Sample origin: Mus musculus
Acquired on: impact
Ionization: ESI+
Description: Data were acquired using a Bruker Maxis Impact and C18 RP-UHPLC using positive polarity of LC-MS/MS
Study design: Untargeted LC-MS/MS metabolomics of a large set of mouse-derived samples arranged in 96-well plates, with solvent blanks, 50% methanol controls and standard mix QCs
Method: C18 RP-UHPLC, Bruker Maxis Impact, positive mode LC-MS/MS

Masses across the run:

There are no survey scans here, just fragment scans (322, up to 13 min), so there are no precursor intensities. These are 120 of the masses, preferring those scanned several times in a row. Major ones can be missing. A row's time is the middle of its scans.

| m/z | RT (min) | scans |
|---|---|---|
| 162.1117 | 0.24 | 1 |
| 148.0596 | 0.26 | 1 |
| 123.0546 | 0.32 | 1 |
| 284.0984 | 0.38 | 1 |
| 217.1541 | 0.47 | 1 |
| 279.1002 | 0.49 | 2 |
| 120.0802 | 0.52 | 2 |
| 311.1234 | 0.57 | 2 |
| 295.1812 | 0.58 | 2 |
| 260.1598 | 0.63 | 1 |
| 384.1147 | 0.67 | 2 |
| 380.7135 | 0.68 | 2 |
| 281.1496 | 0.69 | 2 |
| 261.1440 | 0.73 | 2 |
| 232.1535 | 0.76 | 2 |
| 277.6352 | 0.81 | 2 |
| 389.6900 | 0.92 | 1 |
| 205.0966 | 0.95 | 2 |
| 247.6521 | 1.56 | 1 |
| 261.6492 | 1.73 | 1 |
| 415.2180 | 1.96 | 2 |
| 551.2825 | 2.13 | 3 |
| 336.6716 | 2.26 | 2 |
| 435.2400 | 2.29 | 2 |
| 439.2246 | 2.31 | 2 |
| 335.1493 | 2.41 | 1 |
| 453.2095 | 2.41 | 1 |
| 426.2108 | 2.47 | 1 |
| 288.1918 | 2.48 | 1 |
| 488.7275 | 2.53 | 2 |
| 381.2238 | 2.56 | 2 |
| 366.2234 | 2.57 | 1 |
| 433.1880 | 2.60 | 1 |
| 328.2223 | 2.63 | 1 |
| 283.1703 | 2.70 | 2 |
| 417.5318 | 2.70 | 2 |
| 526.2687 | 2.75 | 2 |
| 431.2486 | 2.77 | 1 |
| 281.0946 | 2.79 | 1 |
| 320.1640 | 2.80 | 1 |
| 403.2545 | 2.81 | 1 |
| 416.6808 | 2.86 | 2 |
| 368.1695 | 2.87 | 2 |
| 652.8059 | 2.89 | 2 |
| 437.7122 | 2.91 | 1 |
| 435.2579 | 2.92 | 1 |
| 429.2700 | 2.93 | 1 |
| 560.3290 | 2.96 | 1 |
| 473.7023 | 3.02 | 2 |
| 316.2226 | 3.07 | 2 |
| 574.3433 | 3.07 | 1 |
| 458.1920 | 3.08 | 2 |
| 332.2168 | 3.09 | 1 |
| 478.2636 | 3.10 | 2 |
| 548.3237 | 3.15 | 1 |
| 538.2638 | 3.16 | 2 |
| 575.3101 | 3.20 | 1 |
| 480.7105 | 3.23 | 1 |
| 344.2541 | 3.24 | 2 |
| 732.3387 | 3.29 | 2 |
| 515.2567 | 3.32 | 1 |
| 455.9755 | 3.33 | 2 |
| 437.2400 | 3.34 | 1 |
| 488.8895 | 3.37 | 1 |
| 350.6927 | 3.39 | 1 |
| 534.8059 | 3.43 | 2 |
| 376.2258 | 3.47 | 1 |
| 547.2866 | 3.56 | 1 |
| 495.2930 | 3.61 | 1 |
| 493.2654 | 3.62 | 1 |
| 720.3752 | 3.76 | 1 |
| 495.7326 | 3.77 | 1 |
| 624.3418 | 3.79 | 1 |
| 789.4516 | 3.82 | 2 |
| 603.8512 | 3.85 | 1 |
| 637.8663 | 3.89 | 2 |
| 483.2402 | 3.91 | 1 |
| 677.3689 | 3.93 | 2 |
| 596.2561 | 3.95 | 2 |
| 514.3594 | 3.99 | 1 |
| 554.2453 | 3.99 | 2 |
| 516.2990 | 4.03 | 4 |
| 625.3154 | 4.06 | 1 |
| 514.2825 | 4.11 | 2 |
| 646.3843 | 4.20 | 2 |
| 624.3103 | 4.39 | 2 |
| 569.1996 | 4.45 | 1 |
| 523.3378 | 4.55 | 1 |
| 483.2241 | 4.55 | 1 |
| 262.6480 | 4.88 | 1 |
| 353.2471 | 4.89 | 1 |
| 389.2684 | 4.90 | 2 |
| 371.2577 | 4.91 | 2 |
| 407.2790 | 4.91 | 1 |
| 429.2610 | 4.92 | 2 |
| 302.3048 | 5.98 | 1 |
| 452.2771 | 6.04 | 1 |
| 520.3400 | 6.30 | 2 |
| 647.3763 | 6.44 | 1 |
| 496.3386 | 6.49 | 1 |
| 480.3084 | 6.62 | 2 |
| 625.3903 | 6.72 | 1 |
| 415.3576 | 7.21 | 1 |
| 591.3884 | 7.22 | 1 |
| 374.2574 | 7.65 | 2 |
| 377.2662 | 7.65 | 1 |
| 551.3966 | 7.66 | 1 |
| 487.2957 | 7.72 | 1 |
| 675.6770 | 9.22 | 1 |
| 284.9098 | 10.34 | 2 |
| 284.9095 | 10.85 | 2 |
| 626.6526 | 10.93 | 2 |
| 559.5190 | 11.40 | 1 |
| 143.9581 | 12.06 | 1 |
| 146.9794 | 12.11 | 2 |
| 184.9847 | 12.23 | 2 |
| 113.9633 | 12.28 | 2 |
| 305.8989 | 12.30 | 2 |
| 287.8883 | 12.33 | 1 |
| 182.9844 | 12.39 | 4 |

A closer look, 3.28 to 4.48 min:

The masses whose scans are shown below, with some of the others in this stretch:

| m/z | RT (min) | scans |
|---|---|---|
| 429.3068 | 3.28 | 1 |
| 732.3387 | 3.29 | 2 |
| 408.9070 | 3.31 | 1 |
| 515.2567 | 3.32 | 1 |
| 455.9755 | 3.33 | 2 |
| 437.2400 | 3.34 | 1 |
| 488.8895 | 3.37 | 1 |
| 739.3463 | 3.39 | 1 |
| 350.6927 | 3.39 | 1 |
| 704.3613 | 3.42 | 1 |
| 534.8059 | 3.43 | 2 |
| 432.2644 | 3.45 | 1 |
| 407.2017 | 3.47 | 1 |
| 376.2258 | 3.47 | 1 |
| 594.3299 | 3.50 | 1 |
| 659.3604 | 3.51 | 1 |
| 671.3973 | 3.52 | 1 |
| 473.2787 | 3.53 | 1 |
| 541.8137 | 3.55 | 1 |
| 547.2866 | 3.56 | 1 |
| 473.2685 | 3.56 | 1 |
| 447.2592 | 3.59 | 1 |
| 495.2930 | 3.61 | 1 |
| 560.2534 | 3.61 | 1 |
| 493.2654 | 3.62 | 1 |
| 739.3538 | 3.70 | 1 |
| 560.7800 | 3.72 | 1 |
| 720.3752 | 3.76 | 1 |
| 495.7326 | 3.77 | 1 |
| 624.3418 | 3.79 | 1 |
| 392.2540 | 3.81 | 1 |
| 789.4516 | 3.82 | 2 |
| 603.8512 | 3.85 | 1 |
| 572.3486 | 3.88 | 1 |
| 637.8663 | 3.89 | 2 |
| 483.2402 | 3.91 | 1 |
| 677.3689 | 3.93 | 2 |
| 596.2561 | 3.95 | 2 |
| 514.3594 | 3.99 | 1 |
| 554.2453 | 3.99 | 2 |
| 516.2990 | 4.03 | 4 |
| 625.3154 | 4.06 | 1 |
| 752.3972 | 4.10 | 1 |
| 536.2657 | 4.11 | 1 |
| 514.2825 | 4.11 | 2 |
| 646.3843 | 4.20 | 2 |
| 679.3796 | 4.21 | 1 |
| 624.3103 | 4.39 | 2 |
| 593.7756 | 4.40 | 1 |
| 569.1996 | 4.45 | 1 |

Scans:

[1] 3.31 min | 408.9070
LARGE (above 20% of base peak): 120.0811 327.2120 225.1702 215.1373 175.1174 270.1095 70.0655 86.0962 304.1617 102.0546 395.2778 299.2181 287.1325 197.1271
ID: Low-mass fragments fit 102.0546 C4H8NO2+, 86.0962 C5H12N+, 70.0655 C4H8N+.

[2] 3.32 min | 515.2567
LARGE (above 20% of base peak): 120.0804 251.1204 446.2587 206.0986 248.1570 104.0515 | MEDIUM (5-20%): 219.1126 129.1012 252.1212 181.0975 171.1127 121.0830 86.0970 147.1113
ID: Low-mass fragments fit 147.1113 C6H15N2O2+.

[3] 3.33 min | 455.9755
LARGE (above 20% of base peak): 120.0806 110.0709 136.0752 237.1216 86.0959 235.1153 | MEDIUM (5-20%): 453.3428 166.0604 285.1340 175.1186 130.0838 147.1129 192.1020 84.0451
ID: Low-mass fragments fit 136.0752 C8H10NO+, 86.0959 C5H12N+.

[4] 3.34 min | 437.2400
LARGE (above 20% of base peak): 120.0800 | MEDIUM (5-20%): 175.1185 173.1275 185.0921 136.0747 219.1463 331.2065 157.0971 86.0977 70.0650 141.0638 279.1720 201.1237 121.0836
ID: Ion C21H33N4O6+, likely [M+H]+ of C21H32N4O6; structure open. Confidence 0.88. Likely class: Polypeptides. This scan alone may not settle the call.
Fragment ions: 185.0921 C8H13N2O3+ | 175.1185 C6H15N4O2+ | 173.1275 C8H17N2O2+ | 157.0971 C7H13N2O2+ | 136.0747 C8H10NO+ | 70.0650 C4H8N+

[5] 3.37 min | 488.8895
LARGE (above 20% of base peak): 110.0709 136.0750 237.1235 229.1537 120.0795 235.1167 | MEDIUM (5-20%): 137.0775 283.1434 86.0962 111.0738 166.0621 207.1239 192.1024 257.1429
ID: Low-mass fragments fit 86.0962 C5H12N+.

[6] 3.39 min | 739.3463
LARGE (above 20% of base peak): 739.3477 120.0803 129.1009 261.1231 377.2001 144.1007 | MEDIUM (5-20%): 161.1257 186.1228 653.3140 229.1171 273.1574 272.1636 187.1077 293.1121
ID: Unassigned.

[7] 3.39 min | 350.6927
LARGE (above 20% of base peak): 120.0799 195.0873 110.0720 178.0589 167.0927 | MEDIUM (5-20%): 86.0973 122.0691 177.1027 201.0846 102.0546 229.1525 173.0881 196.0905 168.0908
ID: Low-mass fragments fit 102.0546 C4H8NO2+.

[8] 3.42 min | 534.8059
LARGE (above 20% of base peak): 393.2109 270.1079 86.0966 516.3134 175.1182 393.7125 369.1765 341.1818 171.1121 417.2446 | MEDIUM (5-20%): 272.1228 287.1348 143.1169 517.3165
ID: Low-mass fragments fit 86.0966 C5H12N+.

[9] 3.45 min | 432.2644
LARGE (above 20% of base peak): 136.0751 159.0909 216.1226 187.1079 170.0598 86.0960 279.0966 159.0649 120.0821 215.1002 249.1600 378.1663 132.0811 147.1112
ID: Low-mass fragments fit 159.0909 C10H11N2+, 86.0960 C5H12N+.

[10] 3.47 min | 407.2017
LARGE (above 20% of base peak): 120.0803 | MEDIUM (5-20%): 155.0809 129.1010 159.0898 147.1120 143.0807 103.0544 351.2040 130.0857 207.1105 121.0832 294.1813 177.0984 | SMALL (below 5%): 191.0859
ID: Low-mass fragments fit 155.0809 C7H11N2O2+, 147.1120 C6H15N2O2+, 143.0807 C6H11N2O2+, 103.0544 C8H7+.

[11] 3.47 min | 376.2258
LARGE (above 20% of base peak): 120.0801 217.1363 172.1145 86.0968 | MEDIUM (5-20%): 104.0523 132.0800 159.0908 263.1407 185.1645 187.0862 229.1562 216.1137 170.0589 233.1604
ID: Tentatively Met-Leu-Leu, CSCCC(N)C(=O)NC(CC(C)C)C(=O)NC(CC(C)C)C(=O)O or a related isomer (C17H33N3O4S, [M+H]+). This scan alone may not settle the call. Confidence 0.51.
Fragment ions: 263.1407 C11H23N2O3S+ | 217.1363 C10H21N2OS+ | 187.0862 C11H11N2O+ | 185.1645 C10H21N2O+ | 172.1145 C9H18NS+ | 159.0908 C10H11N2+ | 132.0800 C9H10N+ | 104.0523 C4H10NS+ | 86.0968 C5H12N+

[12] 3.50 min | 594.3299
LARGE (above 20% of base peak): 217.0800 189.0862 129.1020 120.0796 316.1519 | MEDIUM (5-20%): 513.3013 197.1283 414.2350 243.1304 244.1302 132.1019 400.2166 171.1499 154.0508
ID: Low-mass fragments fit 132.1019 C6H14NO2+, 129.1020 C6H13N2O+.

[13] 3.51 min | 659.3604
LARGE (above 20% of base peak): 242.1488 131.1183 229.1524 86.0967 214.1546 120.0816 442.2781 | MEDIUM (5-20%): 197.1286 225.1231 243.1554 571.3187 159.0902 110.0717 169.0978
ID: Low-mass fragments fit 159.0902 C10H11N2+, 86.0967 C5H12N+.

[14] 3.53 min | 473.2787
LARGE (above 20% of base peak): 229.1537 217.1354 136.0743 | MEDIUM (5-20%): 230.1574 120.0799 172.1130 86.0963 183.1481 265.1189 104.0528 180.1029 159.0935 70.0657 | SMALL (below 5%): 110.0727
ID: Ion C22H41N4O5S+, likely [M+H]+ of C22H40N4O5S; structure open. Confidence 0.85.
Fragment ions: 229.1537 C11H21N2O3+ | 217.1354 C10H21N2OS+ | 183.1481 C10H19N2O+ | 159.0935 C7H15N2S+ | 136.0743 C8H10NO+ | 104.0528 C4H10NS+ | 86.0963 C5H12N+ | 70.0657 C4H8N+

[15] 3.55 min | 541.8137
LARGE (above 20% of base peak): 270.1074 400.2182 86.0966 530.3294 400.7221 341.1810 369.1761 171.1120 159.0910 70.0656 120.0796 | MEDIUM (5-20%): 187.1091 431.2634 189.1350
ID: Low-mass fragments fit 159.0910 C10H11N2+, 86.0966 C5H12N+, 70.0656 C4H8N+.

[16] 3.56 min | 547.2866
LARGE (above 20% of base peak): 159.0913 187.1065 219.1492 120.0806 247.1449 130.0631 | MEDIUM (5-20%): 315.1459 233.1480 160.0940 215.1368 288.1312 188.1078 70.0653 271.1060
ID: Ion C26H39N6O7+, likely [M+H]+ of C26H38N6O7; structure open. Confidence 0.81.
Fragment ions: 315.1459 C18H21NO4+• | 271.1060 C15H15N2O3+ | 233.1480 C10H21N2O4+ | 219.1492 C13H19N2O+ | 187.1065 C8H15N2O3+ | 159.0913 C10H11N2+ | 70.0653 C4H8N+

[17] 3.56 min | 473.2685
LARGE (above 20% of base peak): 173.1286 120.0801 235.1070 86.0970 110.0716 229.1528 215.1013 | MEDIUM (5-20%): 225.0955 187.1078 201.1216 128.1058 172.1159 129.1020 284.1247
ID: Low-mass fragments fit 129.1020 C6H13N2O+.

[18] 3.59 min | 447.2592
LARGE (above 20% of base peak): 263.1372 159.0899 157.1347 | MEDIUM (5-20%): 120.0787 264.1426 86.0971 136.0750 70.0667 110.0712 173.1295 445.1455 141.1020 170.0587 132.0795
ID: Ion C23H35N4O5+, likely [M+H]+ of C23H34N4O5; structure open. This scan alone may not settle the call. Confidence 0.74.
Possible structures for C23H34N4O5 [M+H]+ (probability): CC(C)CC(NC(=O)C(C)N)C(=O)N1CCCC1C(=O)NC(Cc1ccccc1)C(=O)O, p=0.12 | CCC(C)C(NC(=O)C(C)N)C(=O)N1CCCC1C(=O)NC(Cc1ccccc1)C(=O)O (in silico), p=0.05 | other, p=0.83
Fragment ions: 263.1372 C14H19N2O3+ | 170.0587 C11H8NO+ | 141.1020 C7H13N2O+ | 136.0750 C8H10NO+ | 132.0795 C9H10N+ | 110.0712 C5H8N3+

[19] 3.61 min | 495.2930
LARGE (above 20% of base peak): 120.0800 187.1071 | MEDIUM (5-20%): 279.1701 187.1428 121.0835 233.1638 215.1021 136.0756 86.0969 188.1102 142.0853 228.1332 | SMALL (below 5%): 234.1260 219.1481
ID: Low-mass fragments fit 136.0756 C8H10NO+, 86.0969 C5H12N+.

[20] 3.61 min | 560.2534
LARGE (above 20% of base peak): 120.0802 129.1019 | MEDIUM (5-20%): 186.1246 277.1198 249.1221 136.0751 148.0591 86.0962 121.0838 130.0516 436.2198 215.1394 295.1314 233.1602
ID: Low-mass fragments fit 136.0751 C8H10NO+, 129.1019 C6H13N2O+, 86.0962 C5H12N+.

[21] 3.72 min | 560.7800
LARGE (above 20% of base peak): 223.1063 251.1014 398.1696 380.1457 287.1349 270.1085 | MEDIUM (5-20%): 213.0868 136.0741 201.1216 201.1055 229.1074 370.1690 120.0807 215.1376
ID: Not annotated.

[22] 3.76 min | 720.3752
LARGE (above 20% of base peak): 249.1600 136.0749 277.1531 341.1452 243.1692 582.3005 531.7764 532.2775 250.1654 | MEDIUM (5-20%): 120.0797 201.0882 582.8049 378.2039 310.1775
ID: Unassigned.

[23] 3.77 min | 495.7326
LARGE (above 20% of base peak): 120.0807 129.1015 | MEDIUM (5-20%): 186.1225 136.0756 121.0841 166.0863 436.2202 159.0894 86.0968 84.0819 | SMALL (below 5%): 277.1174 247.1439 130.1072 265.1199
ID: Low-mass fragments fit 166.0863 C9H12NO2+, 136.0756 C8H10NO+, 86.0968 C5H12N+.

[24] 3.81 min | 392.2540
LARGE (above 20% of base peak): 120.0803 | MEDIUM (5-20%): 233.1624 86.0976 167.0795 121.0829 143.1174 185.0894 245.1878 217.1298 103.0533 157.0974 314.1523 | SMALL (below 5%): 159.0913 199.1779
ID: Tentatively Phe-Ile-Leu, CCC(C)C(NC(=O)C(N)Cc1ccccc1)C(=O)NC(CC(C)C)C(=O)O or a related isomer (C21H33N3O4, [M+H]+). Confidence 0.52. Likely class: Polypeptides.
Fragment ions: 159.0913 C10H11N2+ | 157.0974 C7H13N2O2+ | 143.1174 C7H15N2O+ | 103.0533 C8H7+

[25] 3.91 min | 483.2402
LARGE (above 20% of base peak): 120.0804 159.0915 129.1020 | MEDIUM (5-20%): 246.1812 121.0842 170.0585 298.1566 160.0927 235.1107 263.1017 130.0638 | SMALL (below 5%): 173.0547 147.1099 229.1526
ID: Low-mass fragments fit 130.0638 C9H8N+, 129.1020 C6H13N2O+.

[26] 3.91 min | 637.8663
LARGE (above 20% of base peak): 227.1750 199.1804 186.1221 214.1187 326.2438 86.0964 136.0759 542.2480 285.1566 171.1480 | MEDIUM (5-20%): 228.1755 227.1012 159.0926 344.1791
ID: Low-mass fragments fit 136.0759 C8H10NO+, 86.0964 C5H12N+.

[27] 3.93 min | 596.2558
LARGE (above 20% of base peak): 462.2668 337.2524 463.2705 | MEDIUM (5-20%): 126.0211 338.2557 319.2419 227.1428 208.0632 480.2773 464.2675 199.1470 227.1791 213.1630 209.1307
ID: Tentatively 3-Sulfocholyltaurine, CC(CCC(=O)NCCS(=O)(=O)O)C1CCC2C3C(O)CC4CC(OS(=O)(=O)O)CCC4(C)C3CC(O)C12C or a related isomer (C26H45NO10S2, [M+H]+). Confidence 0.53. Likely class: Steroids and steroid derivatives.
Possible structures for C26H45NO10S2 [M+H]+ (probability): 3-Sulfocholyltaurine, CC(CCC(=O)NCCS(=O)(=O)O)C1CCC2C3C(O)CC4CC(OS(=O)(=O)O)CCC4(C)C3CC(O)C12C, p=0.40 | CC(CCC(=O)NCCS(=O)(=O)O)C1CCC2C3C(OS(=O)(=O)O)CC4CC(O)CCC4(C)C3CC(O)C12C, p=0.13 | CC(CCC(=O)NCCS(=O)(=O)O)C1CCC2C3C(OS(=O)(=O)O)C(O)C4CC(O)CCC4(C)C3CCC12C, p=0.06 | other, p=0.41
Fragment ions: 464.2675 C22H42NO7S+ | 337.2524 C24H33O+ | 319.2419 C24H31+ | 227.1791 C17H23+ | 227.1428 C16H19O+ | 213.1630 C16H21+ | 209.1307 C16H17+ | 208.0632 C7H14NO4S+ | 199.1470 C15H19+ | 126.0211 C2H8NO3S+

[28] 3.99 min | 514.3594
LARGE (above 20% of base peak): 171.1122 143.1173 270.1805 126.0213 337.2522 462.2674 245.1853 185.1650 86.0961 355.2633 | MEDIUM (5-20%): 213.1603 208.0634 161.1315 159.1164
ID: Ion C25H48N5O6+, likely [M+H]+ of C25H47N5O6; structure open. This scan alone may not settle the call. Confidence 0.92.
Fragment ions: 270.1805 C13H24N3O3+ | 245.1853 C12H25N2O3+ | 208.0634 C13H8N2O+• | 185.1650 C10H21N2O+ | 171.1122 C8H15N2O2+ | 161.1315 C12H17+ | 159.1164 C12H15+ | 143.1173 C7H15N2O+ | 86.0961 C5H12N+

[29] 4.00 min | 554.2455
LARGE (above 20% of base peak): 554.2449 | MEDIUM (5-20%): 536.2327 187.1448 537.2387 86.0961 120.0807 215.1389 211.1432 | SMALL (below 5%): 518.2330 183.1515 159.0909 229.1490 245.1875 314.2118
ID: Neutral losses: H2O to 536.2327. Low-mass fragments fit 159.0909 C10H11N2+, 86.0961 C5H12N+.

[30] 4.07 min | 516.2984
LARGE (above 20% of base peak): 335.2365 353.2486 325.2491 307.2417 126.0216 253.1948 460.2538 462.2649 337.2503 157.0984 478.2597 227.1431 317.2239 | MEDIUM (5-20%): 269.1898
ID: Ion C26H46NO7S+, likely [M+H]+ of C26H45NO7S; structure open. Confidence 0.87. Likely class: Steroids and steroid derivatives.
Possible structures for C26H45NO7S [M+H]+ (probability): CC(CCC(=O)O)C1CCC2C3C(O)CC4CC(NCCS(=O)(=O)O)CCC4(C)C3CC(O)C12C, p=0.06 | taurohyocholic acid, CC(CCC(=O)NCCS(=O)(=O)O)C1CCC2C3C(O)C(O)C4CC(O)CCC4(C)C3CCC12C, p=0.05 | CC(CCC(=O)NCCS(=O)(=O)O)C1CCC2C3(O)CCC4CC(O)CCC4(C)C3CC(O)C12C, p=0.03 | other, p=0.86
Fragment ions: 462.2649 C26H40NO4S+ loss of 3 H2O | 353.2486 C21H37O2S+ | 337.2503 C24H33O+ | 335.2365 C24H31O+ | 317.2239 C24H29+ | 307.2417 C23H31+ | 269.1898 C19H25O+ | 253.1948 C19H25+ | 227.1431 C16H19O+ | 126.0216 C2H8NO3S+

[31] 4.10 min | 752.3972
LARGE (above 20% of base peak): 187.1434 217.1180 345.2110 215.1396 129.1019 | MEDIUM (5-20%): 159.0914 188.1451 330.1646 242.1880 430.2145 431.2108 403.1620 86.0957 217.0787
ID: Low-mass fragments fit 159.0914 C10H11N2+, 129.1019 C6H13N2O+, 86.0957 C5H12N+.

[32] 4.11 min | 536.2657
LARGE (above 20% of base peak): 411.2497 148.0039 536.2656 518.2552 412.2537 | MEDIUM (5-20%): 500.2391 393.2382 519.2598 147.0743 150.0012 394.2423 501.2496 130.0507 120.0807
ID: Tentatively CC(CCC(=O)NCCS(=O)(=O)O)C1CCC2C3C(O)CC4CC(O)CCC4(C)C3CC(=O)C12C or a related isomer (C26H43NO7S, [M+Na]+). Confidence 0.61. Likely class: Steroids and steroid derivatives.
Fragment ions: 536.2656 precursor | 518.2552 C26H41NNaO6S+ loss of H2O | 411.2497 C24H36NaO4+ | 150.0012 CH5NNaO6+ | 148.0039 C2H7NNaO3S+

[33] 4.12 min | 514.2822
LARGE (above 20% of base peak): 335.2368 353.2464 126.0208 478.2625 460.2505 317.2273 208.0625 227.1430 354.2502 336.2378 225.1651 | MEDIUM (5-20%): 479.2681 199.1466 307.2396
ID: Comes out with scan 32, and the two masses fit one molecule, C26H43NO7S, as [M+Na]+ there and [M+H]+ here. Without that clue: Tentatively 7-oxo-taurodeoxycholate, CC(CCC(=O)NCCS(=O)(=O)O)C1CCC2C3C(=O)CC4CC(O)CCC4(C)C3CC(O)C12C (C26H43NO7S, [M+H]+). Confidence 0.69.
Possible structures for C26H43NO7S [M+H]+ (probability): 7-oxo-taurodeoxycholate, CC(CCC(=O)NCCS(=O)(=O)O)C1CCC2C3C(=O)CC4CC(O)CCC4(C)C3CC(O)C12C, p=0.69 | other, p=0.31
Fragment ions: 478.2625 C26H40NO5S+ loss of 2 H2O | 460.2505 C26H38NO4S+ loss of 3 H2O | 353.2464 C24H33O2+ | 335.2368 C24H31O+ | 317.2273 C21H33S+ | 307.2396 C23H31+ | 227.1430 C16H19O+ | 225.1651 C14H25S+ | 208.0625 C7H14NO4S+ | 199.1466 C15H19+ | 126.0208 C2H8NO3S+

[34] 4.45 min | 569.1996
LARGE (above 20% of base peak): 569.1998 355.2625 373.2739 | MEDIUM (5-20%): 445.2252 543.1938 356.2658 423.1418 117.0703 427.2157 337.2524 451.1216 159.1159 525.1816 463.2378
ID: Composition C28H34NaO11+; not identified further. This scan alone may not settle the call.

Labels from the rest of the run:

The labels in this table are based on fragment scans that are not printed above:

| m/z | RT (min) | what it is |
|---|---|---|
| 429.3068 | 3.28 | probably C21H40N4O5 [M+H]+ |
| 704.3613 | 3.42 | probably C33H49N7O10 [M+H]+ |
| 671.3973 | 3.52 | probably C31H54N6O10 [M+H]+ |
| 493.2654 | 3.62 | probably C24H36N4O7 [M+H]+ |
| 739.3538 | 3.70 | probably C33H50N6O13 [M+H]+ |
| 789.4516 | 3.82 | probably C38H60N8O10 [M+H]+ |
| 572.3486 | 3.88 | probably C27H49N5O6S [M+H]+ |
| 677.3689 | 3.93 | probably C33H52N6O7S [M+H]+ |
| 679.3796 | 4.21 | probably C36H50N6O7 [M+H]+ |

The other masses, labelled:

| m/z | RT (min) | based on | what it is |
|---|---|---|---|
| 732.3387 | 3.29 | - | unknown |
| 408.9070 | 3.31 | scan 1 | unknown |
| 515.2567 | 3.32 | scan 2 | unknown |
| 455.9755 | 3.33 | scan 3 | unknown |
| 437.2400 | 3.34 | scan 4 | probably C21H32N4O6 [M+H]+ |
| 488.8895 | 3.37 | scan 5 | unknown |
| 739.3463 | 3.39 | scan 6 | unknown |
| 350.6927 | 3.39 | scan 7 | unknown |
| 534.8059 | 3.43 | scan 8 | unknown |
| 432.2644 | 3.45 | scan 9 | unknown |
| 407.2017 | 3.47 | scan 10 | unknown |
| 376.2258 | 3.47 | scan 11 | tentatively Met-Leu-Leu or an isomer, C17H33N3O4S [M+H]+ |
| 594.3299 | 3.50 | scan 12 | unknown |
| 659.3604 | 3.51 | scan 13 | unknown |
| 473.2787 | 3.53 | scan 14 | probably C22H40N4O5S [M+H]+ |
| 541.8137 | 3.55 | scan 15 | unknown |
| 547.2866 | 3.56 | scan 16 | probably C26H38N6O7 [M+H]+ |
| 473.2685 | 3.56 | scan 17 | unknown |
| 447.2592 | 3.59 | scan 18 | probably C23H34N4O5 [M+H]+ |
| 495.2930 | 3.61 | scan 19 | unknown |
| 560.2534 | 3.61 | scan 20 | unknown |
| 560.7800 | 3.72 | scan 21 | unknown |
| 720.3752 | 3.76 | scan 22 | unknown |
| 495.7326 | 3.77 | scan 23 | unknown |
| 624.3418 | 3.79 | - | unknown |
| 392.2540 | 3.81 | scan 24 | tentatively Phe-Ile-Leu or an isomer, C21H33N3O4 [M+H]+ |
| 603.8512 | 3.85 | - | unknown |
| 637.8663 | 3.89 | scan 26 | unknown |
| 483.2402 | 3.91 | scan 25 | unknown |
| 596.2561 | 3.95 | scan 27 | tentatively 3-Sulfocholyltaurine or an isomer, C26H45NO10S2 [M+H]+ |
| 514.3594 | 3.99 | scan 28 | probably C25H47N5O6 [M+H]+ |
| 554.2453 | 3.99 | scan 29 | unknown |
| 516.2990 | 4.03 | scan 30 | probably C26H45NO7S [M+H]+ |
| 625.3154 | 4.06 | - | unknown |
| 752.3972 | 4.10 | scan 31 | unknown |
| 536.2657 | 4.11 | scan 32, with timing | tentatively CC(CCC(=O)NCCS(=O)(=O)O)C1CCC2C3C(O)CC4CC(O)CCC4(C)C3CC(=O)C12C or an isomer, C26H43NO7S [M+Na]+, though it may just be [M+Na]+ of the molecule that gives 514.2825 (tentatively 7-oxo-taurodeoxycholate) |
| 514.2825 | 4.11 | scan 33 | tentatively 7-oxo-taurodeoxycholate, C26H43NO7S [M+H]+ |
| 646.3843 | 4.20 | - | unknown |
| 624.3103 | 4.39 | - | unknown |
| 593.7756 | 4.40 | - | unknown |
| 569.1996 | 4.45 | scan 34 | probably C28H34NaO11+ |